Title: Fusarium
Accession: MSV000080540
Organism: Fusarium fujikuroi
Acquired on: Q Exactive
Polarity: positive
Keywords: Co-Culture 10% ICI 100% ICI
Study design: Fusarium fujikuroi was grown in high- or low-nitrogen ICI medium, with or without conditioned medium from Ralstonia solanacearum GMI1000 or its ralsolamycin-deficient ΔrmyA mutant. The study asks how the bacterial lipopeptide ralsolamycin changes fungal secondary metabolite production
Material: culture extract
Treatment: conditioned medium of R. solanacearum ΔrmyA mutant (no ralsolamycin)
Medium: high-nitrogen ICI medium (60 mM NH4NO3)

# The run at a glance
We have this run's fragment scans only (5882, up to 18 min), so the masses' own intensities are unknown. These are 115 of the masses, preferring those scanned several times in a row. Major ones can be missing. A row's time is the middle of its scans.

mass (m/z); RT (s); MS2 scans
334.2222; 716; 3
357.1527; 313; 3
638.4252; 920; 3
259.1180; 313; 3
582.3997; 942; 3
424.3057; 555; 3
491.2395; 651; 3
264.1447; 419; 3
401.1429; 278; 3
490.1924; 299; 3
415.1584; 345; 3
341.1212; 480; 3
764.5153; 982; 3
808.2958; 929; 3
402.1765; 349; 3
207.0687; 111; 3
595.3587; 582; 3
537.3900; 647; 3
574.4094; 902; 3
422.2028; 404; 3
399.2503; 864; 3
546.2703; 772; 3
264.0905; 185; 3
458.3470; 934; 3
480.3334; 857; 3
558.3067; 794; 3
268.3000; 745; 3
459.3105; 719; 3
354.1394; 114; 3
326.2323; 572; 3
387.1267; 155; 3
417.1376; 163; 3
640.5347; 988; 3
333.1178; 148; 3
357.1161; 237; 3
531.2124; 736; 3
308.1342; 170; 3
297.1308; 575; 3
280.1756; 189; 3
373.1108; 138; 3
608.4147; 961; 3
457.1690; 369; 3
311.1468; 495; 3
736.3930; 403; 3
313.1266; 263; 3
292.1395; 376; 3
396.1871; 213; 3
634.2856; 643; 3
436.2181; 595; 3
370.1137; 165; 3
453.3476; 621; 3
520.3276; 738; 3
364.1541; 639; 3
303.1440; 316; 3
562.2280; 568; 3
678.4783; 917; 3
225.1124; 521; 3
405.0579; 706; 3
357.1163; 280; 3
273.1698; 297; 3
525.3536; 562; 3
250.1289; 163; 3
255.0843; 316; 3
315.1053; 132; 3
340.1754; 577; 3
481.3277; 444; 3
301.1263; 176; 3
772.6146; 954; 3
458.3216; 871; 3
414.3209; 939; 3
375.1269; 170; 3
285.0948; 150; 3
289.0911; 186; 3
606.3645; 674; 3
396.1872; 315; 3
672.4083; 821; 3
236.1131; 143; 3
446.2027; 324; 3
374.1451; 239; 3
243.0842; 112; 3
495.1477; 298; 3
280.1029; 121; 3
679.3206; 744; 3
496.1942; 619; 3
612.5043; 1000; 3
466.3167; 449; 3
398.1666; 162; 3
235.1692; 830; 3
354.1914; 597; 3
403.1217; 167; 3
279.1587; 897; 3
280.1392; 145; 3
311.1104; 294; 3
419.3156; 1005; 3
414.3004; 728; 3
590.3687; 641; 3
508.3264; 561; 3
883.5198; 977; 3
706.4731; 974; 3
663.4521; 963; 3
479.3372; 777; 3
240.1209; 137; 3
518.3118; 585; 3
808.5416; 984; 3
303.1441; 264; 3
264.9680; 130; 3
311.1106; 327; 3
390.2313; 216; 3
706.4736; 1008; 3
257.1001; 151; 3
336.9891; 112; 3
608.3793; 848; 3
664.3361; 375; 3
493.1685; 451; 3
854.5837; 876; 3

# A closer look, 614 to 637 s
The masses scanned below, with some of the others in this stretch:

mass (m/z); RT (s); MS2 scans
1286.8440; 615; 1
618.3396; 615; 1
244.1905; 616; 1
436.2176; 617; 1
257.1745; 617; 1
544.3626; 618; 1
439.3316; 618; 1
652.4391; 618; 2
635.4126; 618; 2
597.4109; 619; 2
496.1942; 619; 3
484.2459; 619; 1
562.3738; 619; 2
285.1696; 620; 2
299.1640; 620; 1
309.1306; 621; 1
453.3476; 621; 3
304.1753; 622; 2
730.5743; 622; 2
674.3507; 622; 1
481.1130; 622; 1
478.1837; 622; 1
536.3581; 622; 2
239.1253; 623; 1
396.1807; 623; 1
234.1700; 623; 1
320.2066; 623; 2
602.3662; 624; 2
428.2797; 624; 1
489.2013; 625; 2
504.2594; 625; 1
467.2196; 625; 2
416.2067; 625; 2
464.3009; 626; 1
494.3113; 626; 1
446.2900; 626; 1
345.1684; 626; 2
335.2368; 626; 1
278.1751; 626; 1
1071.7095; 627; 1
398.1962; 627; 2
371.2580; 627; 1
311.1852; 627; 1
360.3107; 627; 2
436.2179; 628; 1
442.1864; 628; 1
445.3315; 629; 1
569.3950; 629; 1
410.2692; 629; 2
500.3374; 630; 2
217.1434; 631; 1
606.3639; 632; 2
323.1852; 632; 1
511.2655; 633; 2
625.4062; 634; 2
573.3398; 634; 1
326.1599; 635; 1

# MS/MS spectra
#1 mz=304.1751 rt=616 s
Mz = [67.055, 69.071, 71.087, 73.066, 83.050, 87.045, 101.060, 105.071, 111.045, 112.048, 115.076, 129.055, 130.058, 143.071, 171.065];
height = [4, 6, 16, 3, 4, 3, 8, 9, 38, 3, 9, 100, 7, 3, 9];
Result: Likely formula C14H22O6 ([M+NH4]+, ion C14H26NO6+).
Peak assignments: 67.055: C5H7+; 69.071: C5H9+; 71.087: C5H11+; 101.060: C5H9O2+; 105.071: C8H9+; 111.045: C6H7O2+; 115.076: C6H11O2+; 129.055: C6H9O3+; 171.065: C8H11O4+

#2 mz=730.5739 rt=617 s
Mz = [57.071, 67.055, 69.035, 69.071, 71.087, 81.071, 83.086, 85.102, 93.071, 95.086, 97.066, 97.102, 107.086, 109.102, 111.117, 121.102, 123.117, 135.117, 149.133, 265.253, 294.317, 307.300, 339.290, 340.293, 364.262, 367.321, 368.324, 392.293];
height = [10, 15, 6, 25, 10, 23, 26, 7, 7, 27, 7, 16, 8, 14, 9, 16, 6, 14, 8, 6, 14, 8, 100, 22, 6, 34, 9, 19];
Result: Composition C41H81NO7P+; not identified further.
Peak assignments: 57.071: C4H9+; 67.055: C5H7+; 69.035: C4H5O+; 69.071: C5H9+; 71.087: C5H11+; 81.071: C6H9+; 83.086: C6H11+; 85.102: C6H13+; 93.071: C7H9+; 95.086: C7H11+; 97.066: C6H9O+; 97.102: C7H13+; 107.086: C8H11+; 109.102: C8H13+; 111.117: C8H15+; 121.102: C9H13+; 123.117: C9H15+; 135.117: C10H15+; 149.133: C11H17+; 265.253: C18H33O+; 294.317: C20H40N+; 307.300: C21H39O+; 339.290: C21H39O3+; 364.262: C18H39NO4P+; 367.321: C23H43O3+; 392.293: C20H43NO4P+

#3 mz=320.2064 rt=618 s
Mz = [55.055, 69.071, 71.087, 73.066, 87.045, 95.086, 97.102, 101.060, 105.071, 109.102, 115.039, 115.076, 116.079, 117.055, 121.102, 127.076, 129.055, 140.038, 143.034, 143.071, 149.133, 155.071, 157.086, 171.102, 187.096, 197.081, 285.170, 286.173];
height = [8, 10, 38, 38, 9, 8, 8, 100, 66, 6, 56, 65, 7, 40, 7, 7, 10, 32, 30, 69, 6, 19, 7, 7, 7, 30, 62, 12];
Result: Likely formula C15H26O6 ([M+NH4]+, ion C15H30NO6+).
Peak assignments: 55.055: C4H7+; 69.071: C5H9+; 71.087: C5H11+; 73.066: C4H9O+; 87.045: C4H7O2+; 95.086: C7H11+; 97.102: C7H13+; 101.060: C5H9O2+; 105.071: C8H9+; 109.102: C8H13+; 115.039: C5H7O3+; 115.076: C6H11O2+; 117.055: C5H9O3+; 121.102: C9H13+; 127.076: C7H11O2+; 129.055: C6H9O3+; 143.034: C6H7O4+; 149.133: C11H17+; 155.071: C8H11O3+; 157.086: C8H13O3+; 171.102: C9H15O3+; 285.170: C15H25O5+ (loss of H2O + NH3)

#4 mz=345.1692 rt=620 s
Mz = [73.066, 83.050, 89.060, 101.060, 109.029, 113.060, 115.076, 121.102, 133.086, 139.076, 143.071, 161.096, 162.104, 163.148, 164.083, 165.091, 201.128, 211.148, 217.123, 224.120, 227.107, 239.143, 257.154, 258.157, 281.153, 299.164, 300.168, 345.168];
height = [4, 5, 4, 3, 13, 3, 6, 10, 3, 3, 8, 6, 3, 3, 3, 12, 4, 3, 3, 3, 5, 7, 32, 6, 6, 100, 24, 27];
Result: Composition C20H25O5+; not identified further.
Peak assignments: 73.066: C4H9O+; 83.050: C5H7O+; 109.029: C6H5O2+; 115.076: C6H11O2+; 121.102: C9H13+; 161.096: C11H13O+; 165.091: C10H13O2+; 201.128: C14H17O+; 227.107: C15H15O2+; 239.143: C17H19O+; 257.154: C17H21O2+ (loss of C3H4O3); 281.153: C19H21O2+ (loss of CH2O2 + H2O); 299.164: C19H23O3+ (loss of CH2O2); 345.168: C20H25O5+ (precursor)

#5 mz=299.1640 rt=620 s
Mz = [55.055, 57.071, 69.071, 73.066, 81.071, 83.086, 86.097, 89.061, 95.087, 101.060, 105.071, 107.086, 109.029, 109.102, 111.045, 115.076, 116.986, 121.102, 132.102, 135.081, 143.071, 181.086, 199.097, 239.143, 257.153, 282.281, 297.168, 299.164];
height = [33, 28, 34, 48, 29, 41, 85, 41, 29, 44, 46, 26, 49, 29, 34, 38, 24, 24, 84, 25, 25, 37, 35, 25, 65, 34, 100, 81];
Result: Losses from the precursor: C2H4O2 to 239.143. Small ions: 121.102 C9H13+, 109.102 C8H13+, 107.086 C8H11+, 105.071 C8H9+, 95.087 C7H11+, 89.061 C4H9O2+, 86.097 C5H12N+, 83.086 C6H11+, 81.071 C6H9+, 73.066 C4H9O+, 69.071 C5H9+, 57.071 C4H9+, 55.055 C4H7+. Often a marker: 89.061 (polyethylene glycol unit), 86.097 (leucine or isoleucine immonium); isomers are possible.

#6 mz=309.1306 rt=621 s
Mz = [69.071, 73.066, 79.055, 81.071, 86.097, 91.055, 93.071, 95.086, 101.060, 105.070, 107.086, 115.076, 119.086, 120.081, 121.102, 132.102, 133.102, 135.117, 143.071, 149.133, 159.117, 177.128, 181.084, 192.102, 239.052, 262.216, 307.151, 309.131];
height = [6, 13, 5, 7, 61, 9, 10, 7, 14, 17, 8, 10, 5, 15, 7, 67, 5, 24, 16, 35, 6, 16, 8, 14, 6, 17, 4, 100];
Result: Small ions: 159.117 C12H15+, 149.133 C11H17+, 135.117 C10H15+, 133.102 C10H13+, 121.102 C9H13+, 119.086 C9H11+, 107.086 C8H11+, 105.070 C8H9+, 95.086 C7H11+, 93.071 C7H9+, 91.055 C7H7+, 86.097 C5H12N+, 81.071 C6H9+, 79.055 C6H7+, 73.066 C4H9O+, 69.071 C5H9+. Often a marker: 86.097 (leucine or isoleucine immonium); isomers are possible.

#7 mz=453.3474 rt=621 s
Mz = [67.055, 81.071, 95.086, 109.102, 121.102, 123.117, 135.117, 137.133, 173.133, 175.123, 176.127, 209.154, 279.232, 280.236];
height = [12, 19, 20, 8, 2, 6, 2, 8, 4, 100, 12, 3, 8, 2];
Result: Best ion formula, uncertain: C29H45N2O2+.
Peak assignments: 67.055: C5H7+; 81.071: C6H9+; 95.086: C7H11+; 109.102: C8H13+; 123.117: C9H15+; 137.133: C10H17+; 175.123: C11H15N2+; 279.232: C18H31O2+

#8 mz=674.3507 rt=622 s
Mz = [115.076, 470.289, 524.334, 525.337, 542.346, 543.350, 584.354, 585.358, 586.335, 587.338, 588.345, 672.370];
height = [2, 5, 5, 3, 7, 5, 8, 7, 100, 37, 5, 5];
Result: Best ion formula, uncertain: C34H53NNaO11+. Another ion of the same compound would help confirm this.
Peak assignments: 470.289: C26H41NNaO5+; 542.346: C30H49NNaO6+; 586.335: C31H49NNaO8+ (loss of C3H4O3)

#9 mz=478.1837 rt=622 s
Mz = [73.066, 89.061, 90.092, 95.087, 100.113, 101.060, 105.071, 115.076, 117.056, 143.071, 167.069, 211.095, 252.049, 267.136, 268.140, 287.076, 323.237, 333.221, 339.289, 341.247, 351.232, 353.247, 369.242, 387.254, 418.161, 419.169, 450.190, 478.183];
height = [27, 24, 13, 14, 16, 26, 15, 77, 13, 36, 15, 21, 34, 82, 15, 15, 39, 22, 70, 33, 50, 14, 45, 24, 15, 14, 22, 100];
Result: Best ion formula, uncertain: C25H29NNaO7+.
Peak assignments: 73.066: C4H9O+; 90.092: C4H12NO+; 95.087: C7H11+; 100.113: C6H14N+; 101.060: C5H9O2+; 105.071: C8H9+; 115.076: C6H11O2+; 117.056: C5H9O3+; 167.069: C7H12NaO3+; 211.095: C9H16NaO4+; 252.049: C9H11NNaO6+; 267.136: C16H20NaO2+; 287.076: C13H14NNaO5+•; 419.169: C23H26NNaO5+•; 450.190: C24H29NNaO6+ (loss of CO); 478.183: C25H29NNaO7+ (precursor)

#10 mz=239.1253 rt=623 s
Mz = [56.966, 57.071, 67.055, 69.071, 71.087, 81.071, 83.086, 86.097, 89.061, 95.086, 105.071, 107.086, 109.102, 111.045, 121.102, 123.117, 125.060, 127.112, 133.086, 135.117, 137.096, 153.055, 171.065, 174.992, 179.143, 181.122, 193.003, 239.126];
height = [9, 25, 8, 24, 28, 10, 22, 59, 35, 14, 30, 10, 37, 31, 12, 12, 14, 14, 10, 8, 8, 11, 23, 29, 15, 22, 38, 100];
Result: Small ions: 123.117 C9H15+, 109.102 C8H13+, 95.086 C7H11+, 89.061 C4H9O2+, 83.086 C6H11+, 81.071 C6H9+, 71.087 C5H11+, 69.071 C5H9+, 67.055 C5H7+, 57.071 C4H9+. Often a marker: 89.061 (polyethylene glycol unit); isomers are possible.

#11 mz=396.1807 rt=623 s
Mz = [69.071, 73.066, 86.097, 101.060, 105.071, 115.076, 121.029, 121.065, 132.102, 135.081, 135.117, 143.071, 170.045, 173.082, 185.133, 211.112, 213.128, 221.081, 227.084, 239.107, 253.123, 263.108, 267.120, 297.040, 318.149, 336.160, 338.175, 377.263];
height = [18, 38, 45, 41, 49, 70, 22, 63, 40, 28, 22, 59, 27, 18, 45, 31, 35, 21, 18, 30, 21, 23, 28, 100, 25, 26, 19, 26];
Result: Likely formula C23H25NO5 ([M+H]+, ion C23H26NO5+). A better scan would help confirm this.
Peak assignments: 69.071: C5H9+; 73.066: C4H9O+; 86.097: C5H12N+; 101.060: C5H9O2+; 105.071: C8H9+; 115.076: C6H11O2+; 121.029: C7H5O2+; 121.065: C8H9O+; 132.102: C6H14NO2+; 135.081: C9H11O+; 135.117: C10H15+; 170.045: C7H8NO4+; 173.082: C8H13O4+; 185.133: C14H17+; 211.112: C15H15O+; 213.128: C15H17O+; 221.081: C12H13O4+; 239.107: C16H15O2+; 253.123: C17H17O2+; 263.108: C18H15O2+; 318.149: C21H20NO2+ (loss of C2H6O3); 336.160: C21H22NO3+ (loss of C2H4O2); 338.175: C21H24NO3+ (loss of C2H2O2)

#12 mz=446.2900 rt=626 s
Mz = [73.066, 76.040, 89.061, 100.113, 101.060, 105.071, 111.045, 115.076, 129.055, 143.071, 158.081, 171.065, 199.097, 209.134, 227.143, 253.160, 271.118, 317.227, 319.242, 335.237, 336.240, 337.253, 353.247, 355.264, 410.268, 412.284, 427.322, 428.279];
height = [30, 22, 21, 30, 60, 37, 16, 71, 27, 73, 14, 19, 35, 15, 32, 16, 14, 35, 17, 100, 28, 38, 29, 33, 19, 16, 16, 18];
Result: Best ion formula, uncertain: C26H40NO5+. Another ion of the same compound would help confirm this.
Peak assignments: 73.066: C4H9O+; 76.040: C2H6NO2+; 100.113: C6H14N+; 101.060: C5H9O2+; 105.071: C8H9+; 111.045: C6H7O2+; 115.076: C6H11O2+; 129.055: C6H9O3+; 158.081: C7H12NO3+; 171.065: C8H11O4+; 199.097: C10H15O4+; 209.134: C16H17+; 227.143: C16H19O+; 253.160: C18H21O+; 317.227: C24H29+; 319.242: C24H31+; 335.237: C24H31O+; 337.253: C24H33O+; 353.247: C24H33O2+ (loss of C2H7NO3); 355.264: C24H35O2+ (loss of C2H5NO3); 410.268: C26H36NO3+ (loss of 2 H2O); 428.279: C26H38NO4+ (loss of H2O)

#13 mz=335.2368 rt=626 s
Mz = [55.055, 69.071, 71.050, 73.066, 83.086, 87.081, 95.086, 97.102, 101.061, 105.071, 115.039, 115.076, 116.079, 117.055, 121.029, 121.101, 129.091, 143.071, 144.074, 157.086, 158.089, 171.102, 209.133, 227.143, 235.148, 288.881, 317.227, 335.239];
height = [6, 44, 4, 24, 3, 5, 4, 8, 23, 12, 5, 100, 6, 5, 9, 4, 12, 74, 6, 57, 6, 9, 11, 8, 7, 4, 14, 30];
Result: Best ion formula, uncertain: C24H31O+. A better scan would help confirm this. Some main peaks are unassigned, so the spectrum may be mixed.

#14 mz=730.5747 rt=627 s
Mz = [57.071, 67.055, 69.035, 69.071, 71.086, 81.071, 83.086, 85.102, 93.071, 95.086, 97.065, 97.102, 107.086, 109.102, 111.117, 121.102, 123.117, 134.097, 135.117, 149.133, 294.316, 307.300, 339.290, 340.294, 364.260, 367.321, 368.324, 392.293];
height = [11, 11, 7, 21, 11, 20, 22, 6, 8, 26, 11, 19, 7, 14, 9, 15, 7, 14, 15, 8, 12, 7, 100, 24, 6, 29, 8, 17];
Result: Composition C41H81NO7P+; not identified further.
Peak assignments: 57.071: C4H9+; 67.055: C5H7+; 69.035: C4H5O+; 69.071: C5H9+; 71.086: C5H11+; 81.071: C6H9+; 83.086: C6H11+; 85.102: C6H13+; 93.071: C7H9+; 95.086: C7H11+; 97.065: C6H9O+; 97.102: C7H13+; 107.086: C8H11+; 109.102: C8H13+; 111.117: C8H15+; 121.102: C9H13+; 123.117: C9H15+; 134.097: C9H12N+; 135.117: C10H15+; 149.133: C11H17+; 294.316: C20H40N+; 307.300: C21H39O+; 339.290: C21H39O3+; 367.321: C23H43O3+; 392.293: C20H43NO4P+

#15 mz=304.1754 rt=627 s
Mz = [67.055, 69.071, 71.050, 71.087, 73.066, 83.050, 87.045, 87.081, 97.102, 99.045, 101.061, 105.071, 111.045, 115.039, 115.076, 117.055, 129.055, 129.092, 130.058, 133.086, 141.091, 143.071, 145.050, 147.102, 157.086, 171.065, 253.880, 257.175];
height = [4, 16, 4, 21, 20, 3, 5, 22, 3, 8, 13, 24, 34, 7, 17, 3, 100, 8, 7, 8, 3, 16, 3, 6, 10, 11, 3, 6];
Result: Likely formula C14H22O6 ([M+NH4]+, ion C14H26NO6+).
Peak assignments: 69.071: C5H9+; 71.087: C5H11+; 73.066: C4H9O+; 87.045: C4H7O2+; 87.081: C5H11O+; 99.045: C5H7O2+; 101.061: C5H9O2+; 105.071: C8H9+; 111.045: C6H7O2+; 115.039: C5H7O3+; 115.076: C6H11O2+; 129.055: C6H9O3+; 129.092: C7H13O2+; 133.086: C6H13O3+; 147.102: C7H15O3+; 157.086: C8H13O3+; 171.065: C8H11O4+

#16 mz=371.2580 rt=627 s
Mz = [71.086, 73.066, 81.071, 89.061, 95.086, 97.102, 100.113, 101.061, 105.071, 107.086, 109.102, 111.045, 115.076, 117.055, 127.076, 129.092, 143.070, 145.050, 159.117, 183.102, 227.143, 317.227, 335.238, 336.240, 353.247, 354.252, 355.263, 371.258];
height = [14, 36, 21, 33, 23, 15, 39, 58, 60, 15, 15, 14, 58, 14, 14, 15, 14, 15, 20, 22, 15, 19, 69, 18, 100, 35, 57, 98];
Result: Composition C24H35O3+; not identified further.
Structure candidates for C24H38O5 [M+H-2H2O]+, most likely first: 7-Ketodeoxycholic acid, CC(CCC(=O)O)C1CCC2C3C(=O)CC4CC(O)CCC4(C)C3CC(O)C12C: 0.24; CC(CCC(=O)O)C1CCC2C3C(=O)C(O)C4CC(O)CCC4(C)C3CCC12C: 0.09; CC(CCC(=O)O)C1CCC2C3CC(O)C4CC(O)CCC4(C)C3CC(=O)C12C: 0.04; CC(CCC(=O)O)C1CCC2C3CCC4CC(O)CC(=O)C4(C)C3CC(O)C12C: 0.03; something else: 0.60
Peak assignments: 71.086: C5H11+; 73.066: C4H9O+; 81.071: C6H9+; 95.086: C7H11+; 97.102: C7H13+; 101.061: C5H9O2+; 105.071: C8H9+; 107.086: C8H11+; 109.102: C8H13+; 111.045: C6H7O2+; 115.076: C6H11O2+; 117.055: C5H9O3+; 127.076: C7H11O2+; 129.092: C7H13O2+; 159.117: C12H15+; 183.102: C10H15O3+; 227.143: C16H19O+; 317.227: C24H29+ (loss of 3 H2O); 335.238: C24H31O+ (loss of 2 H2O); 353.247: C24H33O2+ (loss of H2O); 371.258: C24H35O3+ (precursor)

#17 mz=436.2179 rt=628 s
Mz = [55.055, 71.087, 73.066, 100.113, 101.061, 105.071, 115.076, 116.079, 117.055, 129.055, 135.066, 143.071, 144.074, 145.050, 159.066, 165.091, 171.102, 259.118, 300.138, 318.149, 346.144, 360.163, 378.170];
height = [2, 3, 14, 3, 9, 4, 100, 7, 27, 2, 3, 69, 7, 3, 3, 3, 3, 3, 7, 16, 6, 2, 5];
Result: Likely formula C19H30O10 ([M+NH4]+, ion C19H34NO10+).
Peak assignments: 73.066: C4H9O+; 101.061: C5H9O2+; 115.076: C6H11O2+; 117.055: C5H9O3+; 318.149: C18H22O5+•

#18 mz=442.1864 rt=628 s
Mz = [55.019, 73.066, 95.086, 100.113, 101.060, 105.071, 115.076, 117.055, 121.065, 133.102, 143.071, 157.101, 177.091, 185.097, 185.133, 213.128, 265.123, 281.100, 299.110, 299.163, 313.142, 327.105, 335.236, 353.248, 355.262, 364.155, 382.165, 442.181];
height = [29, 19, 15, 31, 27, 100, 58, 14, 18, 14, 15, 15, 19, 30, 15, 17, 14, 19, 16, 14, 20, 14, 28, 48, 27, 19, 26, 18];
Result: Likely formula C24H27NO7 ([M+H]+, ion C24H28NO7+). A better scan would help confirm this.
Structure candidates for C24H27NO7 [M+H]+, most likely first: Platensimycin, CC12CC34C=CC(=O)C(C)(CCC(=O)Nc5c(O)ccc(C(=O)O)c5O)C3C(CC1C4)O2: 0.17; Platencin A1, C=C1CC23C=CC(=O)C(C)(CCC(=O)Nc4c(O)ccc(C(=O)O)c4O)C2CC1CC3O: 0.04; something else: 0.79
Peak assignments: 55.019: C3H3O+; 73.066: C4H9O+; 95.086: C7H11+; 100.113: C6H14N+; 101.060: C5H9O2+; 105.071: C8H9+; 115.076: C6H11O2+; 117.055: C5H9O3+; 121.065: C8H9O+; 133.102: C10H13+; 157.101: C12H13+; 177.091: C11H13O2+; 185.097: C13H13O+; 185.133: C14H17+; 213.128: C15H17O+; 265.123: C18H17O2+; 327.105: C22H15O3+; 364.155: C22H22NO4+ (loss of C2H6O3); 382.165: C22H24NO5+ (loss of C2H4O2)

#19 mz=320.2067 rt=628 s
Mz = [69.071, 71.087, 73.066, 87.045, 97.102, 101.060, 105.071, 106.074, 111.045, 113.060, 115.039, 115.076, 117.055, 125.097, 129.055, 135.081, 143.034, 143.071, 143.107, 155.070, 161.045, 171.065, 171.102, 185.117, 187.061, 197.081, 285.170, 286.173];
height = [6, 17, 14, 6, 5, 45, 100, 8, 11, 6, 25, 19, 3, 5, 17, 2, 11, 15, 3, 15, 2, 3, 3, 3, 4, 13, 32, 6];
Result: Likely formula C15H26O6 ([M+NH4]+, ion C15H30NO6+).
Peak assignments: 69.071: C5H9+; 71.087: C5H11+; 73.066: C4H9O+; 87.045: C4H7O2+; 97.102: C7H13+; 101.060: C5H9O2+; 105.071: C8H9+; 111.045: C6H7O2+; 113.060: C6H9O2+; 115.039: C5H7O3+; 115.076: C6H11O2+; 125.097: C8H13O+; 129.055: C6H9O3+; 143.034: C6H7O4+; 155.070: C8H11O3+; 285.170: C15H25O5+ (loss of H2O + NH3)

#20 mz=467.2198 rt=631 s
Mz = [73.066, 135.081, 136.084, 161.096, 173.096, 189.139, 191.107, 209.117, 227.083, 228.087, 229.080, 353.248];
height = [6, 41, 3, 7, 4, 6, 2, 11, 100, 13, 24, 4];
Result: Likely formula C25H35ClO6 ([M+H]+, ion C25H36ClO6+).
Structure candidates for C25H35ClO6 [M+H]+, most likely first: CC(C)(c1ccc(OCC(O)CCl)cc1)c1ccc(OCC(O)COCCCCO)cc1: 0.16; CCOCCOCC(O)COc1ccc(C(C)(C)c2ccc(OCC(O)CCl)cc2)cc1 (in silico): 0.03; COCC(C)OCC(O)COc1ccc(C(C)(C)c2ccc(OCC(O)CCl)cc2)cc1 (in silico): 0.03; something else: 0.78
Peak assignments: 73.066: C4H9O+; 135.081: C9H11O+; 161.096: C11H13O+; 209.117: C12H17O3+; 227.083: C12H16ClO2+; 229.080: C15H14Cl+; 353.248: C24H33O2+

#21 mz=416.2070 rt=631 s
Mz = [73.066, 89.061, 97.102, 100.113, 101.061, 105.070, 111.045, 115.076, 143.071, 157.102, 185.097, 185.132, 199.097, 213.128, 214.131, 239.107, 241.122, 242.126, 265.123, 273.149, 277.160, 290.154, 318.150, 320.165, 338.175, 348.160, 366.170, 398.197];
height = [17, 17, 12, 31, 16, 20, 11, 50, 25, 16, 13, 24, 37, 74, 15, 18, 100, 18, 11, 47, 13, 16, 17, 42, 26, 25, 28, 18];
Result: Tentatively CC=C(C=C(C)C=C(C)C=CC=C(C)C(=O)C1C(=O)NC2(O)CCOC12)C(=O)OC or a related isomer (C23H29NO6, [M+H]+).
Structure candidates for C23H29NO6 [M+H]+, most likely first: CC=C(C=C(C)C=C(C)C=CC=C(C)C(=O)C1C(=O)NC2(O)CCOC12)C(=O)OC: 0.41; something else: 0.59
Peak assignments: 73.066: C4H9O+; 97.102: C7H13+; 100.113: C6H14N+; 101.061: C5H9O2+; 105.070: C8H9+; 111.045: C6H7O2+; 115.076: C6H11O2+; 157.102: C12H13+; 185.097: C13H13O+; 185.132: C14H17+; 199.097: C10H15O4+; 213.128: C15H17O+; 239.107: C16H15O2+; 241.122: C16H17O2+; 265.123: C18H17O2+; 273.149: C17H21O3+; 277.160: C20H21O+; 290.154: C20H20NO+; 318.150: C21H20NO2+; 320.165: C21H22NO2+; 338.175: C21H24NO3+ (loss of C2H6O3); 348.160: C22H22NO3+; 366.170: C22H24NO4+; 398.197: C23H28NO5+ (loss of H2O)

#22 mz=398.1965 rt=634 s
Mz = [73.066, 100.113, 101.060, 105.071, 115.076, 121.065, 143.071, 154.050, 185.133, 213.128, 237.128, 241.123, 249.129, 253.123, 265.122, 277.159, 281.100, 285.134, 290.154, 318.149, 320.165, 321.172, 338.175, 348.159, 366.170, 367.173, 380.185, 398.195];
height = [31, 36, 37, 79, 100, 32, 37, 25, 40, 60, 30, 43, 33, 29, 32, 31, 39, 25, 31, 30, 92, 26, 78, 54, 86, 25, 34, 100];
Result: Elutes with scan 21, and together they fit one molecule, C23H29NO6, as [M+H]+ there and [M+H-H2O]+ here. So this ion is probably C23H28NO5+.
Peak assignments: 73.066: C4H9O+; 100.113: C6H14N+; 101.060: C5H9O2+; 105.071: C8H9+; 115.076: C6H11O2+; 121.065: C8H9O+; 154.050: C7H8NO3+; 185.133: C14H17+; 213.128: C15H17O+; 237.128: C17H17O+; 241.123: C16H17O2+; 249.129: C18H17O+; 253.123: C17H17O2+; 265.122: C18H17O2+; 277.159: C20H21O+; 290.154: C20H20NO+; 318.149: C21H20NO2+; 320.165: C21H22NO2+ (loss of C2H6O3); 321.172: C18H25O5+ (loss of C5H3N); 338.175: C21H24NO3+ (loss of C2H4O2); 348.159: C22H22NO3+; 366.170: C22H24NO4+ (loss of CH4O); 380.185: C23H26NO4+ (loss of H2O); 398.195: C23H28NO5+ (precursor)

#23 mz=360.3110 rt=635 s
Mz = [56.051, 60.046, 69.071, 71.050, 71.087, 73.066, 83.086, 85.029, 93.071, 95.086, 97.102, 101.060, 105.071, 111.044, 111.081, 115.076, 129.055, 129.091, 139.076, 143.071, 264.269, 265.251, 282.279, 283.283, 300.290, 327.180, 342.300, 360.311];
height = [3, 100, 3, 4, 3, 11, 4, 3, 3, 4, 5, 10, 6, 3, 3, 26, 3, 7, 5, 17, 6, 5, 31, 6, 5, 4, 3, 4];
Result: Composition C20H42NO4+; not identified further.
Peak assignments: 60.046: C2H6NO+; 73.066: C4H9O+; 97.102: C7H13+; 101.060: C5H9O2+; 105.071: C8H9+; 115.076: C6H11O2+; 129.091: C7H13O2+; 139.076: C8H11O2+; 264.269: C18H34N+; 282.279: C18H36NO+ (loss of C2H6O3); 300.290: C18H38NO2+ (loss of C2H4O2); 360.311: C20H42NO4+ (precursor)

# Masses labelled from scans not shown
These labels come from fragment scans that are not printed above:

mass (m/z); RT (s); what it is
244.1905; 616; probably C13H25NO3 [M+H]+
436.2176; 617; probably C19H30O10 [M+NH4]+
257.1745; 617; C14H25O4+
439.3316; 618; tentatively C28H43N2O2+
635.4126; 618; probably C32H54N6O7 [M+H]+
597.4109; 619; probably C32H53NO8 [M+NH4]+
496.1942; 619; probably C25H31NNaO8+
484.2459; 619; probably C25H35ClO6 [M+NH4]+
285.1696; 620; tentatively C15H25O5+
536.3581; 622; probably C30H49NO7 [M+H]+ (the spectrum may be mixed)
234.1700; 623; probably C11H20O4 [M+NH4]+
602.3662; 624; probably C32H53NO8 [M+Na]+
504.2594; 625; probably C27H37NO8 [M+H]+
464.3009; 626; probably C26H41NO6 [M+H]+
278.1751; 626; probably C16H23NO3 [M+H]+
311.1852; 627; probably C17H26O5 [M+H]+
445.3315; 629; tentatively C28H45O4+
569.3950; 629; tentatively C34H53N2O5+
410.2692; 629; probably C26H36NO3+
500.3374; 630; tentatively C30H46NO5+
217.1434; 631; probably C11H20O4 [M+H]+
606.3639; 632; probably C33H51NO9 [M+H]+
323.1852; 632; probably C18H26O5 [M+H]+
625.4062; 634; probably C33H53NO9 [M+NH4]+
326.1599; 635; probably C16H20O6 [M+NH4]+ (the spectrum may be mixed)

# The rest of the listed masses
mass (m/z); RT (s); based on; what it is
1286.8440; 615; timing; probably [2M+NH4]+ of the molecule that gives 635.4126 (C32H54N6O7)
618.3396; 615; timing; probably [M+K]+ of the molecule that gives 597.4109 (C32H53NO8)
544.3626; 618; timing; probably [M+H-2H2O]+ of the molecule that gives 597.4109 (C32H53NO8)
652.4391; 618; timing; probably [M+NH4]+ of the molecule that gives 635.4126 (C32H54N6O7)
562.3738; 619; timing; probably [M+H-H2O]+ of the molecule that gives 597.4109 (C32H53NO8)
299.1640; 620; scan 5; unknown
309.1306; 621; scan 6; unknown
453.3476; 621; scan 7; tentatively C29H45N2O2+
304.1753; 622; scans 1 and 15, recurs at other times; probably C14H22O6 [M+NH4]+ (perhaps background, or a peak's tail)
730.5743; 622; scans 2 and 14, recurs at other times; C41H81NO7P+ (perhaps background, or a peak's tail)
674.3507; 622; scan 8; tentatively C34H53NNaO11+
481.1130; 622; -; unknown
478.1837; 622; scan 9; tentatively C25H29NNaO7+
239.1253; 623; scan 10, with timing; probably [M+Na]+ of the molecule that gives 234.1700 (C11H20O4)
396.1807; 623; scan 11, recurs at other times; probably C23H25NO5 [M+H]+ (perhaps background, or a peak's tail)
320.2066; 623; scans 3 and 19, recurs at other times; probably C15H26O6 [M+NH4]+ (perhaps background, or a peak's tail)
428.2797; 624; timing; probably [M+H-2H2O]+ of the molecule that gives 464.3009 (C26H41NO6)
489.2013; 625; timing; probably [M+Na]+ of the molecule that gives 467.2196 (C25H35ClO6)
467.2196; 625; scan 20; probably C25H35ClO6 [M+H]+
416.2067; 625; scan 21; tentatively CC=C(C=C(C)C=C(C)C=CC=C(C)C(=O)C1C(=O)NC2(O)CCOC12)C(=O)OC or an isomer, C23H29NO6 [M+H]+
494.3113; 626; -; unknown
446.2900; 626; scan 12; tentatively C26H40NO5+
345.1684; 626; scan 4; C20H25O5+
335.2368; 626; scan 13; tentatively C24H31O+ (the spectrum may be mixed)
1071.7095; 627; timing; probably [2M+H]+ of the molecule that gives 536.3581 (C30H49NO7)
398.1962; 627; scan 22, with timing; probably [M+H-H2O]+ of the molecule that gives 416.2067 (C23H29NO6)
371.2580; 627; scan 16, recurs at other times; C24H35O3+ (perhaps background, or a peak's tail)
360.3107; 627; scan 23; C20H42NO4+
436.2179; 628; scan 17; probably C19H30O10 [M+NH4]+
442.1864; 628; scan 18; probably C24H27NO7 [M+H]+
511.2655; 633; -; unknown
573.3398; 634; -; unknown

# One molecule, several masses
- At 618 s, 3 masses probably come from one molecule, C32H54N6O7: 635.4126 [M+H]+, 652.4391 [M+NH4]+ and 1286.8440 [2M+NH4]+.
- At 619 s, 4 masses probably come from one molecule, C32H53NO8: 597.4109 [M+NH4]+, 618.3396 [M+K]+, 562.3738 [M+H-H2O]+ and 544.3626 [M+H-2H2O]+.
- At 622 s, 2 masses probably come from one molecule, C30H49NO7: 536.3581 [M+H]+ and 1071.7095 [2M+H]+.
- At 623 s, 2 masses probably come from one molecule, C11H20O4: 234.1700 [M+NH4]+ and 239.1253 [M+Na]+.
- At 625 s, 2 masses probably come from one molecule, C25H35ClO6: 467.2196 [M+H]+ and 489.2013 [M+Na]+.
- At 625 s, 2 masses probably come from one molecule, tentatively CC=C(C=C(C)C=C(C)C=CC=C(C)C(=O)C1C(=O)NC2(O)CCOC12)C(=O)OC or an isomer (C23H29NO6): 416.2067 [M+H]+ and 398.1962 [M+H-H2O]+.
- At 626 s, 2 masses probably come from one molecule, C26H41NO6: 464.3009 [M+H]+ and 428.2797 [M+H-2H2O]+.